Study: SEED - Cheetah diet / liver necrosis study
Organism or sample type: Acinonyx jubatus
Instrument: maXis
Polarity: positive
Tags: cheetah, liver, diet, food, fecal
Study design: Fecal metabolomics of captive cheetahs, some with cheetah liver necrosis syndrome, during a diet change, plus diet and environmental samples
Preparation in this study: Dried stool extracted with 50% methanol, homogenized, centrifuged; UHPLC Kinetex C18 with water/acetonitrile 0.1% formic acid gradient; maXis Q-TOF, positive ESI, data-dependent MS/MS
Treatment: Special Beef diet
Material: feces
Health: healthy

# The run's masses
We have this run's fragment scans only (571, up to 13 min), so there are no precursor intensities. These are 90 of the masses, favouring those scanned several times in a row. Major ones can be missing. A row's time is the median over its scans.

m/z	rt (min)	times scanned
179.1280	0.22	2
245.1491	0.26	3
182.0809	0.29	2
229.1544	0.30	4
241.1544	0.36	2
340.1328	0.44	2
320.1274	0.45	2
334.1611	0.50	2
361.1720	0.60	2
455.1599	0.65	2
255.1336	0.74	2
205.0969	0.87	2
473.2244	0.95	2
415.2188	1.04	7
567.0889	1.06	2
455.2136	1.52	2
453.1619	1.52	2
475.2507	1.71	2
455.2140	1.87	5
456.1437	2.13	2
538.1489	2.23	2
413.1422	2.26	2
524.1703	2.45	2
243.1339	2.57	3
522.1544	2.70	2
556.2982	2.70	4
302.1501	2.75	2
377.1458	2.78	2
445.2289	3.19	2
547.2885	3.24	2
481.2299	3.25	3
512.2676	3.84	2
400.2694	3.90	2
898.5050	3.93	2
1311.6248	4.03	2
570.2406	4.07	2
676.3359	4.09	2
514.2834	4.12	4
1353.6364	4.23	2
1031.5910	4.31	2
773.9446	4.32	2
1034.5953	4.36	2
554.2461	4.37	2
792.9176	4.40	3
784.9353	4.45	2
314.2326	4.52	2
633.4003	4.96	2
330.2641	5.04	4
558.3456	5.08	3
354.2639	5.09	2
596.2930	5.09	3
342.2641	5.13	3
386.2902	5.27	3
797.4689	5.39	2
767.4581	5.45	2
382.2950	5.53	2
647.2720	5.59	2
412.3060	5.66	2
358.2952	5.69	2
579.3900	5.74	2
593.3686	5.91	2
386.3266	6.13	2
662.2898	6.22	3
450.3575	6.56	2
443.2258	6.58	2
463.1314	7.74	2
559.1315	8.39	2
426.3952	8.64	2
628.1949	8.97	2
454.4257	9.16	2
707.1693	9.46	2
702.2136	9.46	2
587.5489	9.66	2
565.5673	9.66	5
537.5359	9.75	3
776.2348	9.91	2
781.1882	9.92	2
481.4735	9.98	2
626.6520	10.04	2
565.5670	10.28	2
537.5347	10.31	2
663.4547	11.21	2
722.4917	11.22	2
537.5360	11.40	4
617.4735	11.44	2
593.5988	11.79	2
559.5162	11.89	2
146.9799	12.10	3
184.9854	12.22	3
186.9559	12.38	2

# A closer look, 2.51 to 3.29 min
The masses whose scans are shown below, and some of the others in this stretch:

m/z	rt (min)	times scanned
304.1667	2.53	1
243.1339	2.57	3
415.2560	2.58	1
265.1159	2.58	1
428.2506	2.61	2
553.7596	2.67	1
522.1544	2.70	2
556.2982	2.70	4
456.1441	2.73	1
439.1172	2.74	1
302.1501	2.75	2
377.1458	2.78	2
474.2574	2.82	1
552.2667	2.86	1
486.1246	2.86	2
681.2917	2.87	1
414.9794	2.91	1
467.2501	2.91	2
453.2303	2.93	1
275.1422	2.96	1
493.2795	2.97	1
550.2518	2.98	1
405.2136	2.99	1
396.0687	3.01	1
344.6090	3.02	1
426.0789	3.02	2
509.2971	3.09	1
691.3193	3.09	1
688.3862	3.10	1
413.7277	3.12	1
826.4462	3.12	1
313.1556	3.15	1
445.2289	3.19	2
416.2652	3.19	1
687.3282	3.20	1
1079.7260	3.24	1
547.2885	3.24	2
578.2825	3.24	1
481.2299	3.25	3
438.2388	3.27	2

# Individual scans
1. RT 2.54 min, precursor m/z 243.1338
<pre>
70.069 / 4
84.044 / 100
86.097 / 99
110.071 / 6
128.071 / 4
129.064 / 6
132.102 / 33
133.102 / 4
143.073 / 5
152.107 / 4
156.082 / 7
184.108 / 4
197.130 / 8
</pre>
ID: Composition C11H19N2O4+; not identified further. Confidence 1.00. Likely class: Carboxylic acids and derivatives.
Assigned peaks:
  84.044 C4H6NO+
  86.097 C5H12N+
  132.102 C6H14NO2+
  152.107 C9H14NO+ loss of C2H5NO3

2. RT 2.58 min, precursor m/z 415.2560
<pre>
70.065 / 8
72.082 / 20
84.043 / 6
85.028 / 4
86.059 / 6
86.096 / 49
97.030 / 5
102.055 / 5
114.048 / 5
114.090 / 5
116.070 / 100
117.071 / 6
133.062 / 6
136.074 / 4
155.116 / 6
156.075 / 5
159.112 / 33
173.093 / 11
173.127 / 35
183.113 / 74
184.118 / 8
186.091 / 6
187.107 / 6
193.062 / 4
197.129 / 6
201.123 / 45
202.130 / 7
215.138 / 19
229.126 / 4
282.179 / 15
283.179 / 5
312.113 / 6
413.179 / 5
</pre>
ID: C19H35N4O6+; most likely C19H34N4O6 as [M+H]+. No structure assigned. Confidence 0.97.
Possible structures for C19H34N4O6 [M+H]+ (probability):
  CC(C)CC(N)C(=O)NC(CO)C(=O)NC(C(=O)N1CCCC1C(=O)O)C(C)C (in silico): 0.09
  CCC(C)C(N)C(=O)NC(CO)C(=O)NC(C(=O)N1CCCC1C(=O)O)C(C)C (in silico): 0.05
  other: 0.86
Assigned peaks:
  70.065 C4H8N+
  85.028 C4H5O2+
  86.096 C5H12N+
  102.055 C4H8NO2+
  114.090 C6H12NO+
  116.070 C5H10NO2+
  159.112 C7H15N2O2+
  173.093 C7H13N2O3+
  183.113 C9H15N2O2+
  186.091 C12H12NO+
  187.107 C8H15N2O3+
  201.123 C9H17N2O3+
  215.138 C10H19N2O3+
  283.179 C18H23N2O+

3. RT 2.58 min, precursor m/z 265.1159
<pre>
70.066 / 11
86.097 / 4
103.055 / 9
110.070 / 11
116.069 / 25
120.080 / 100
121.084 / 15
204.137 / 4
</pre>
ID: Composition C11H18N2NaO4+; not identified further. Confidence 0.98. Likely class: Carboxylic acids and derivatives. Another ion of the same compound would help confirm this.
Assigned peaks:
  70.066 C4H8N+
  103.055 C8H7+
  120.080 C8H10N+

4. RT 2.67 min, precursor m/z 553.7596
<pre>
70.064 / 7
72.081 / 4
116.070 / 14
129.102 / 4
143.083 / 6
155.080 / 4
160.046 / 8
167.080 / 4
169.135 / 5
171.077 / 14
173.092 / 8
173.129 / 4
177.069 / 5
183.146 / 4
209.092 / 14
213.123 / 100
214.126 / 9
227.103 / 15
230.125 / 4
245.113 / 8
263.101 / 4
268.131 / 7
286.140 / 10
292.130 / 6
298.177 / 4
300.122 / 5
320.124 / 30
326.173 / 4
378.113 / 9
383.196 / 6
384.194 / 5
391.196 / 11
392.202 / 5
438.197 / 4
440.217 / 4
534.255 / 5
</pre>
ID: Low-mass fragments fit 173.092 C7H13N2O3+, 116.070 C5H10NO2+.

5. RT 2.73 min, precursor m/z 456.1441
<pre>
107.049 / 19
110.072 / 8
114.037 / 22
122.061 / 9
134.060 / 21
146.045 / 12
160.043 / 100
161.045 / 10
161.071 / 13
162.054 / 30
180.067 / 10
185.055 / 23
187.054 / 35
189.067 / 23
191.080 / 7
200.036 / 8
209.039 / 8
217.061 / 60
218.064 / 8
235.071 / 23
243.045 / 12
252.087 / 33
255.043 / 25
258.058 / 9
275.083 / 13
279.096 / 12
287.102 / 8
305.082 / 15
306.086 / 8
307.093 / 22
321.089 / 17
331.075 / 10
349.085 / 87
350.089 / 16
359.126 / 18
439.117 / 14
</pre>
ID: Best ion formula, uncertain: C19H26N3O8S+. Confidence 0.65.
Assigned peaks:
  107.049 C7H7O+
  110.072 C5H8N3+
  114.037 C5H8NS+
  122.061 C7H8NO+
  134.060 C8H8NO+
  146.045 C5H8NO4+
  160.043 C6H10NO2S+
  161.071 C9H9N2O+
  162.054 C9H8NO2+
  185.055 C7H9N2O4+
  217.061 C11H9N2O3+
  235.071 C11H11N2O4+
  252.087 C12H14NO5+
  255.043 C10H11N2O4S+
  258.058 C14H12NO2S+
  279.096 C17H15N2S+
  287.102 C15H15N2O4+
  305.082 C14H15N3O3S+•
  307.093 C14H15N2O6+
  321.089 C15H17N2O4S+
  331.075 C16H15N2O4S+
  349.085 C16H17N2O5S+
  359.126 C15H23N2O6S+ loss of C4H3NO2
  439.117 C19H23N2O8S+ loss of NH3

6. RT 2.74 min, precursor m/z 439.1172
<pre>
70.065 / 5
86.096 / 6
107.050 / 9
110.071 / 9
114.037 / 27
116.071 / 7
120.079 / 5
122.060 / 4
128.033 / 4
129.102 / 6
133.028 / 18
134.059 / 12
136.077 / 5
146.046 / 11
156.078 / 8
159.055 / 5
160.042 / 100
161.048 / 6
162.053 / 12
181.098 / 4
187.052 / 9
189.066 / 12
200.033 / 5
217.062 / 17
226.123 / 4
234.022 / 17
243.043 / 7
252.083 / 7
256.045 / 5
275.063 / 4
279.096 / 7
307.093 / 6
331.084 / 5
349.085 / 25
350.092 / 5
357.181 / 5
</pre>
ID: Best ion formula, uncertain: C19H23N2O8S+. Confidence 0.69.
Assigned peaks:
  70.065 C4H8N+
  86.096 C5H12N+
  107.050 C7H7O+
  114.037 C5H8NS+
  116.071 C5H10NO2+
  122.060 C7H8NO+
  128.033 C5H6NO3+
  129.102 C6H13N2O+
  133.028 C8H5O2+
  134.059 C8H8NO+
  146.046 C5H8NO4+
  159.055 C9H7N2O+
  160.042 C6H10NO2S+
  189.066 C10H9N2O2+
  226.123 C15H16NO+
  234.022 C11H8NO3S+
  252.083 C16H14NS+
  256.045 C10H10NO7+
  275.063 C17H11N2S+
  307.093 C14H15N2O6+
  331.084 C14H19O7S+
  349.085 C16H17N2O5S+ loss of C3H6O3

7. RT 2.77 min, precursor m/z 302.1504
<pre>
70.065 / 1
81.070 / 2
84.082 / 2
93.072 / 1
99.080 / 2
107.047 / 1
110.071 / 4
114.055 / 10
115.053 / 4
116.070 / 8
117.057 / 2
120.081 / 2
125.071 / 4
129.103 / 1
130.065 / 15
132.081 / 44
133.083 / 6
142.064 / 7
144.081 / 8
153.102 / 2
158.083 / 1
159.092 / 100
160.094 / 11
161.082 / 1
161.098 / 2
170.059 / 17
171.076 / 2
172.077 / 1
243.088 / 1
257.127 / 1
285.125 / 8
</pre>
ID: Level 3: C16H19N3O3 | [M+H]+ | trp-pro or isomer | NC(Cc1c[nH]c2ccccc12)C(=O)N1CCCC1C(=O)O.
Assigned peaks:
  132.081 C9H10N+
  144.081 C10H10N+
  159.092 C10H11N2+
  170.059 C11H8NO+
  257.127 C15H17N2O2+ loss of CH3NO

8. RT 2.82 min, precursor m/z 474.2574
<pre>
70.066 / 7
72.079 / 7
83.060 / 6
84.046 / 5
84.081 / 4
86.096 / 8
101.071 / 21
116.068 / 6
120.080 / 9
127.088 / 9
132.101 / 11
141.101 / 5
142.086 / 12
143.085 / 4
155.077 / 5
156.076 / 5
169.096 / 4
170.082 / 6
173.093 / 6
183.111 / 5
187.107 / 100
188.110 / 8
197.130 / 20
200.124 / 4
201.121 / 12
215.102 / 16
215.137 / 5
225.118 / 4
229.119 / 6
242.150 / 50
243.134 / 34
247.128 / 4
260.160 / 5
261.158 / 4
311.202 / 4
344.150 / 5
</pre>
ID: C20H36N5O8+; most likely C20H35N5O8 as [M+H]+. No structure assigned. Confidence 0.92.
Assigned peaks:
  83.060 C4H7N2+
  84.081 C5H10N+
  86.096 C5H12N+
  101.071 C4H9N2O+
  120.080 C8H10N+
  132.101 C6H14NO2+
  141.101 C7H13N2O+
  142.086 C7H12NO2+
  156.076 C6H10N3O2+
  187.107 C8H15N2O3+
  215.102 C9H15N2O4+
  229.119 C10H17N2O4+
  242.150 C11H20N3O3+
  243.134 C11H19N2O4+
  247.128 C10H19N2O5+
  260.160 C11H22N3O4+

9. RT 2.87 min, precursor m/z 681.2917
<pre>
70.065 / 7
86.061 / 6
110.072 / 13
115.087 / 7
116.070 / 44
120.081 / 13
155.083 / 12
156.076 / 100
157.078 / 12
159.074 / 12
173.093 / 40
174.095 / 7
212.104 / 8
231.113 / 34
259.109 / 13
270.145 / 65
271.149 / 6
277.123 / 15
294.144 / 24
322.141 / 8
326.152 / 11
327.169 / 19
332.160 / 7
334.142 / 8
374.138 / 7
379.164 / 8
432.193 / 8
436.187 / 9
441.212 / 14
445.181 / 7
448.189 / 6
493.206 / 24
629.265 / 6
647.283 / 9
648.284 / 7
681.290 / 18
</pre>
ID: Low-mass fragments fit 156.076 C6H10N3O2+, 120.081 C8H10N+, 116.070 C5H10NO2+, 115.087 C5H11N2O+, 70.065 C4H8N+.

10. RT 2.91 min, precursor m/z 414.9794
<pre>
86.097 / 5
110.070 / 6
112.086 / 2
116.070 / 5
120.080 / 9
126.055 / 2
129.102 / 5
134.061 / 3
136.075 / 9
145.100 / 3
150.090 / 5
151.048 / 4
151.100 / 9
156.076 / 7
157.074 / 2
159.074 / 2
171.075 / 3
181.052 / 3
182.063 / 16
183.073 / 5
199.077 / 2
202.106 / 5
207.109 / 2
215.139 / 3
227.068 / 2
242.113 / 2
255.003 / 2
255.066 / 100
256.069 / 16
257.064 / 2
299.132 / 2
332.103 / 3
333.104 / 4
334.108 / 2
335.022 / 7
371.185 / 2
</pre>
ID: Low-mass fragments fit 136.075 C8H10NO+, 120.080 C8H10N+, 116.070 C5H10NO2+.

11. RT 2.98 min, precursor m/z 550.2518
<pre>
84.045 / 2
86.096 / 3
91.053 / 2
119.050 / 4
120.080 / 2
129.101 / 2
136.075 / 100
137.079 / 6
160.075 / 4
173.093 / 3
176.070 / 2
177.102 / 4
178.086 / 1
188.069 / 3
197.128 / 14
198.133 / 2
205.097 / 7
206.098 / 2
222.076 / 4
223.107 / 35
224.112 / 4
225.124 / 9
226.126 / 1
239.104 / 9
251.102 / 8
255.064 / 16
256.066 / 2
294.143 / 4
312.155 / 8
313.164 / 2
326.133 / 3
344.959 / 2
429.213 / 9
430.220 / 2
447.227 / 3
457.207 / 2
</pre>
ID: C25H36N5O9+; most likely C25H35N5O9 as [M+H]+. No structure assigned. Confidence 0.97. Likely class: Polypeptides.
Possible structures for C25H35N5O9 [M+H]+ (probability):
  CC(C)CC(NC(=O)C1CCC(=O)N1)C(=O)NC(CO)C(=O)NC(Cc1ccc(O)cc1)C(=O)NCC(=O)O (in silico): 0.12
  CCC(C)C(NC(=O)C1CCC(=O)N1)C(=O)NC(CO)C(=O)NC(Cc1ccc(O)cc1)C(=O)NCC(=O)O (in silico): 0.04
  other: 0.84
Assigned peaks:
  136.075 C8H10NO+
  197.128 C10H17N2O2+
  205.097 C11H13N2O2+
  223.107 C11H15N2O3+
  225.124 C11H17N2O3+
  251.102 C12H15N2O4+
  255.064 C15H11O4+
  312.155 C14H22N3O5+

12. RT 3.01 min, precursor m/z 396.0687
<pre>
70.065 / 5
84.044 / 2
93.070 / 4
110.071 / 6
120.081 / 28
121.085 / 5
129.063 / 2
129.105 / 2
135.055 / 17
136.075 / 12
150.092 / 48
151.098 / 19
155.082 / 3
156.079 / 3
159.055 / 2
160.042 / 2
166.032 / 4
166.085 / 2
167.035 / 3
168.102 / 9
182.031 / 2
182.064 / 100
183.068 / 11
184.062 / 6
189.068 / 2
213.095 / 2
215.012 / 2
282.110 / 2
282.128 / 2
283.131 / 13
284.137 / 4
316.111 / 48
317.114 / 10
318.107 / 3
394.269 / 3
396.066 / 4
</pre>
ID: C16H18N3O5S2+; most likely C16H17N3O5S2 as [M+H]+. No structure assigned. Confidence 0.97.
Possible structures for C16H17N3O5S2 [M+H]+ (probability):
  COc1c(C)cnc(CSc2nc3ccc(OS(=O)(=O)O)cc3[nH]2)c1C (in silico): 0.22
  other: 0.78
Assigned peaks:
  70.065 C4H8N+
  93.070 C7H9+
  110.071 C5H8N3+
  120.081 C8H10N+
  135.055 C7H7N2O+
  136.075 C8H10NO+
  150.092 C9H12NO+
  151.098 C9H13NO+•
  166.032 C8H8NOS+
  168.102 C9H14NO2+
  182.064 C9H12NOS+
  283.131 C16H17N3O2+•
  316.111 C16H18N3O2S+ loss of SO3
  396.066 precursor

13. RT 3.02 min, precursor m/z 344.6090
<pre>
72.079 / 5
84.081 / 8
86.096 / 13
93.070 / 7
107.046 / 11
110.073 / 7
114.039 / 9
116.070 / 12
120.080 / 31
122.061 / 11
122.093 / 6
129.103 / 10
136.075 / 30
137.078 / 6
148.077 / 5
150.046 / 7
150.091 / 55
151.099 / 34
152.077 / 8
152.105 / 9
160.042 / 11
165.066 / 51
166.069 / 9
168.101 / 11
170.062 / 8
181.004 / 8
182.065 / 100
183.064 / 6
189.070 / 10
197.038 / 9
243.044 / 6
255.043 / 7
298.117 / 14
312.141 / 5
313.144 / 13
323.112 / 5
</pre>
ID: Low-mass fragments fit 120.080 C8H10N+, 116.070 C5H10NO2+, 93.070 C7H9+, 86.096 C5H12N+, 84.081 C5H10N+. Often a marker: 120.080 (phenylalanine immonium); isomers are possible.

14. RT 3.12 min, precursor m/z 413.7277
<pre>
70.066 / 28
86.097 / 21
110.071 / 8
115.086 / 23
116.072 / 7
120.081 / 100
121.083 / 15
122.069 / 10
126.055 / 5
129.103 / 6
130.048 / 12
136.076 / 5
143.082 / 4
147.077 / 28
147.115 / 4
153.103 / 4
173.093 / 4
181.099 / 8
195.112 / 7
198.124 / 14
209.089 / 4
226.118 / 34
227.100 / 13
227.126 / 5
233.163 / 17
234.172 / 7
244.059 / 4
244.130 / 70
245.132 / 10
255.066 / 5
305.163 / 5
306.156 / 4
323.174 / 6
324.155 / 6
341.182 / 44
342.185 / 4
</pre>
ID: Low-mass fragments fit 147.077 C5H11N2O3+, 136.076 C8H10NO+, 120.081 C8H10N+, 115.086 C5H11N2O+, 110.071 C5H8N3+, 86.097 C5H12N+. Often a marker: 120.081 (phenylalanine immonium), 86.097 (leucine or isoleucine immonium); isomers are possible.

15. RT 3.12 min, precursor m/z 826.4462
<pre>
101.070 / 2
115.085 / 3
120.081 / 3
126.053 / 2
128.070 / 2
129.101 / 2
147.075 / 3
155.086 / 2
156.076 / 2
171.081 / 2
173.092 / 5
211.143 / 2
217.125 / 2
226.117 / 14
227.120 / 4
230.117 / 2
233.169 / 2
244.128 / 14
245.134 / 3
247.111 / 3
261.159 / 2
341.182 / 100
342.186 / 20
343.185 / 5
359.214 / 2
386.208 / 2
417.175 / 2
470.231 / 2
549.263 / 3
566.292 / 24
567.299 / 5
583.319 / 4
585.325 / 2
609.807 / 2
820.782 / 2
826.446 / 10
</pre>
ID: Best ion formula, uncertain: C40H60N9O10+. Another ion of the same compound would help confirm this. Confidence 0.72.
Assigned peaks:
  173.092 C7H13N2O3+
  226.117 C10H16N3O3+
  244.128 C8H16N6O3+•
  566.292 C25H40N7O8+
  826.446 precursor

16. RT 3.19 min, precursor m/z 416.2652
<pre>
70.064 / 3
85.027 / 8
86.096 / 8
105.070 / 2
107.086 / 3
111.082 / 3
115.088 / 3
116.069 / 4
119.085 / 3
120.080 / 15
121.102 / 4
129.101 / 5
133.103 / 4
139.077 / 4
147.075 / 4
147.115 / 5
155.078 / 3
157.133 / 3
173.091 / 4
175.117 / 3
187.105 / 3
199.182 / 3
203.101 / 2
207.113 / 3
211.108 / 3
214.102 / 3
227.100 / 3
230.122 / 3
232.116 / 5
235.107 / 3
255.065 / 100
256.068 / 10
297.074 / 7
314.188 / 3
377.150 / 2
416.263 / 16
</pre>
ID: Low-mass fragments fit 120.080 C8H10N+, 86.096 C5H12N+. Often a marker: 120.080 (phenylalanine immonium); isomers are possible.

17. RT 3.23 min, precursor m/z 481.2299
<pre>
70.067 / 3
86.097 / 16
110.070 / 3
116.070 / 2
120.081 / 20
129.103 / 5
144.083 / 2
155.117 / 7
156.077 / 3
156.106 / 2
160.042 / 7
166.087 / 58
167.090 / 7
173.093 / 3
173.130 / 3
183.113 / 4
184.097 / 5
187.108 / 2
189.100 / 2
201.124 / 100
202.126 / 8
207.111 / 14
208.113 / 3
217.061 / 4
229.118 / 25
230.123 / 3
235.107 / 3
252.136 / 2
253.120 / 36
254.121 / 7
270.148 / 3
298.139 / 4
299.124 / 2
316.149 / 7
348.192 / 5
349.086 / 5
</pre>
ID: C22H33N4O8+; most likely C22H32N4O8 as [M+H]+. No structure assigned. Confidence 0.98. Likely class: Polypeptides.
Possible structures for C22H32N4O8 [M+H]+ (probability):
  CC(C)CC(NC(=O)C(N)CC(=O)O)C(=O)NC(CO)C(=O)NC(Cc1ccccc1)C(=O)O (in silico): 0.08
  CCC(C)C(NC(=O)C(N)CC(=O)O)C(=O)NC(CO)C(=O)NC(Cc1ccccc1)C(=O)O (in silico): 0.06
  other: 0.86
Assigned peaks:
  86.097 C5H12N+
  120.081 C8H10N+
  129.103 C6H13N2O+
  166.087 C9H12NO2+
  183.113 C9H15N2O2+
  184.097 C9H14NO3+
  201.124 C9H17N2O3+
  217.061 C11H9N2O3+
  229.118 C10H17N2O4+
  298.139 C13H20N3O5+
  316.149 C13H22N3O6+
  348.192 C18H26N3O4+

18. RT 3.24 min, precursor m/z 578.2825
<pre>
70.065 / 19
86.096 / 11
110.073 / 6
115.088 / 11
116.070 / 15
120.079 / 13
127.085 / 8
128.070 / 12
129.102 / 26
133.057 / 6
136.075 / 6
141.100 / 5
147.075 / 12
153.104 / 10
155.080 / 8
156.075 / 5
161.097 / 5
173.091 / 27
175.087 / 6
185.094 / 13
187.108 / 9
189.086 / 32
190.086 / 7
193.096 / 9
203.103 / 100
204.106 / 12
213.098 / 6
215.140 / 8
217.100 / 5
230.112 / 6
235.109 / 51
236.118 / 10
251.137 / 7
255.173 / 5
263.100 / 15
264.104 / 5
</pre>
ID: C27H40N5O9+; most likely C27H39N5O9 as [M+H]+. No structure assigned. Confidence 0.84. Likely class: Polypeptides.
Assigned peaks:
  70.065 C4H8N+
  86.096 C5H12N+
  116.070 C5H10NO2+
  128.070 C6H10NO2+
  129.102 C6H13N2O+
  161.097 C11H13O+
  175.087 C10H11N2O+
  185.094 C11H11N3+•
  187.108 C8H15N2O3+
  189.086 C7H13N2O4+
  190.086 C11H12NO2+
  193.096 C10H13N2O2+
  203.103 C8H15N2O4+
  213.098 C8H13N4O3+
  215.140 C10H19N2O3+
  217.100 C17H13+
  235.109 C15H13N3+•
  236.118 C15H14N3+
  255.173 C18H23O+

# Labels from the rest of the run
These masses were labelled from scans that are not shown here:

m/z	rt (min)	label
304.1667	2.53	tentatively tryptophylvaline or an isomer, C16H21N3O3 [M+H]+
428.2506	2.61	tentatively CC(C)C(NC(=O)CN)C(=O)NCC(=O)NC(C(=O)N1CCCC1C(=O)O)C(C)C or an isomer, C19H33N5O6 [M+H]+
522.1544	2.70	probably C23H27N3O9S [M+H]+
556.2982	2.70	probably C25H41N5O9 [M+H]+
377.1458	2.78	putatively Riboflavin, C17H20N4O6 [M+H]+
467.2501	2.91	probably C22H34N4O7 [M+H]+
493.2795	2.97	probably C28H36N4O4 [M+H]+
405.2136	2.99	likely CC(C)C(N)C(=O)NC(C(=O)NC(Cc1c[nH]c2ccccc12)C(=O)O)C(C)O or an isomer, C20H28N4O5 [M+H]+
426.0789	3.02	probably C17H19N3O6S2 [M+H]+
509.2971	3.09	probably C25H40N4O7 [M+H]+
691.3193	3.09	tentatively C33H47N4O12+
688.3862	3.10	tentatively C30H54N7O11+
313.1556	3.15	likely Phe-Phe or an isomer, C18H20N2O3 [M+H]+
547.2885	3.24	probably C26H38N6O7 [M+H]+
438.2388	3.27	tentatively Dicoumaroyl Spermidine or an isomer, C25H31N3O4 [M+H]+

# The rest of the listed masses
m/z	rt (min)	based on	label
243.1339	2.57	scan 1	C11H19N2O4+
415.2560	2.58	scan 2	probably C19H34N4O6 [M+H]+
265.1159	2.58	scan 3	probably C11H18N2NaO4+
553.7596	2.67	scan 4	unknown
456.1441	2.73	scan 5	tentatively C19H26N3O8S+
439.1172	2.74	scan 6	tentatively C19H23N2O8S+
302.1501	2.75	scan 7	tentatively trp-pro or an isomer, C16H19N3O3 [M+H]+
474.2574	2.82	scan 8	probably C20H35N5O8 [M+H]+
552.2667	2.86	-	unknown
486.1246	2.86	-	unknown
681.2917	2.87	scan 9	unknown
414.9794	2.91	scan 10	unknown
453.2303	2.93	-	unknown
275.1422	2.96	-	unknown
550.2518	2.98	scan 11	probably C25H35N5O9 [M+H]+
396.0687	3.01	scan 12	probably C16H17N3O5S2 [M+H]+
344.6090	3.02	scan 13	unknown
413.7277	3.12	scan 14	unknown
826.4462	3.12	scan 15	tentatively C40H60N9O10+
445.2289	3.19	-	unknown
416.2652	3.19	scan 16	unknown
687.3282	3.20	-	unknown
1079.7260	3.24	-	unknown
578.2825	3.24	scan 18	probably C27H39N5O9 [M+H]+
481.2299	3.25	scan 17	probably C22H32N4O8 [M+H]+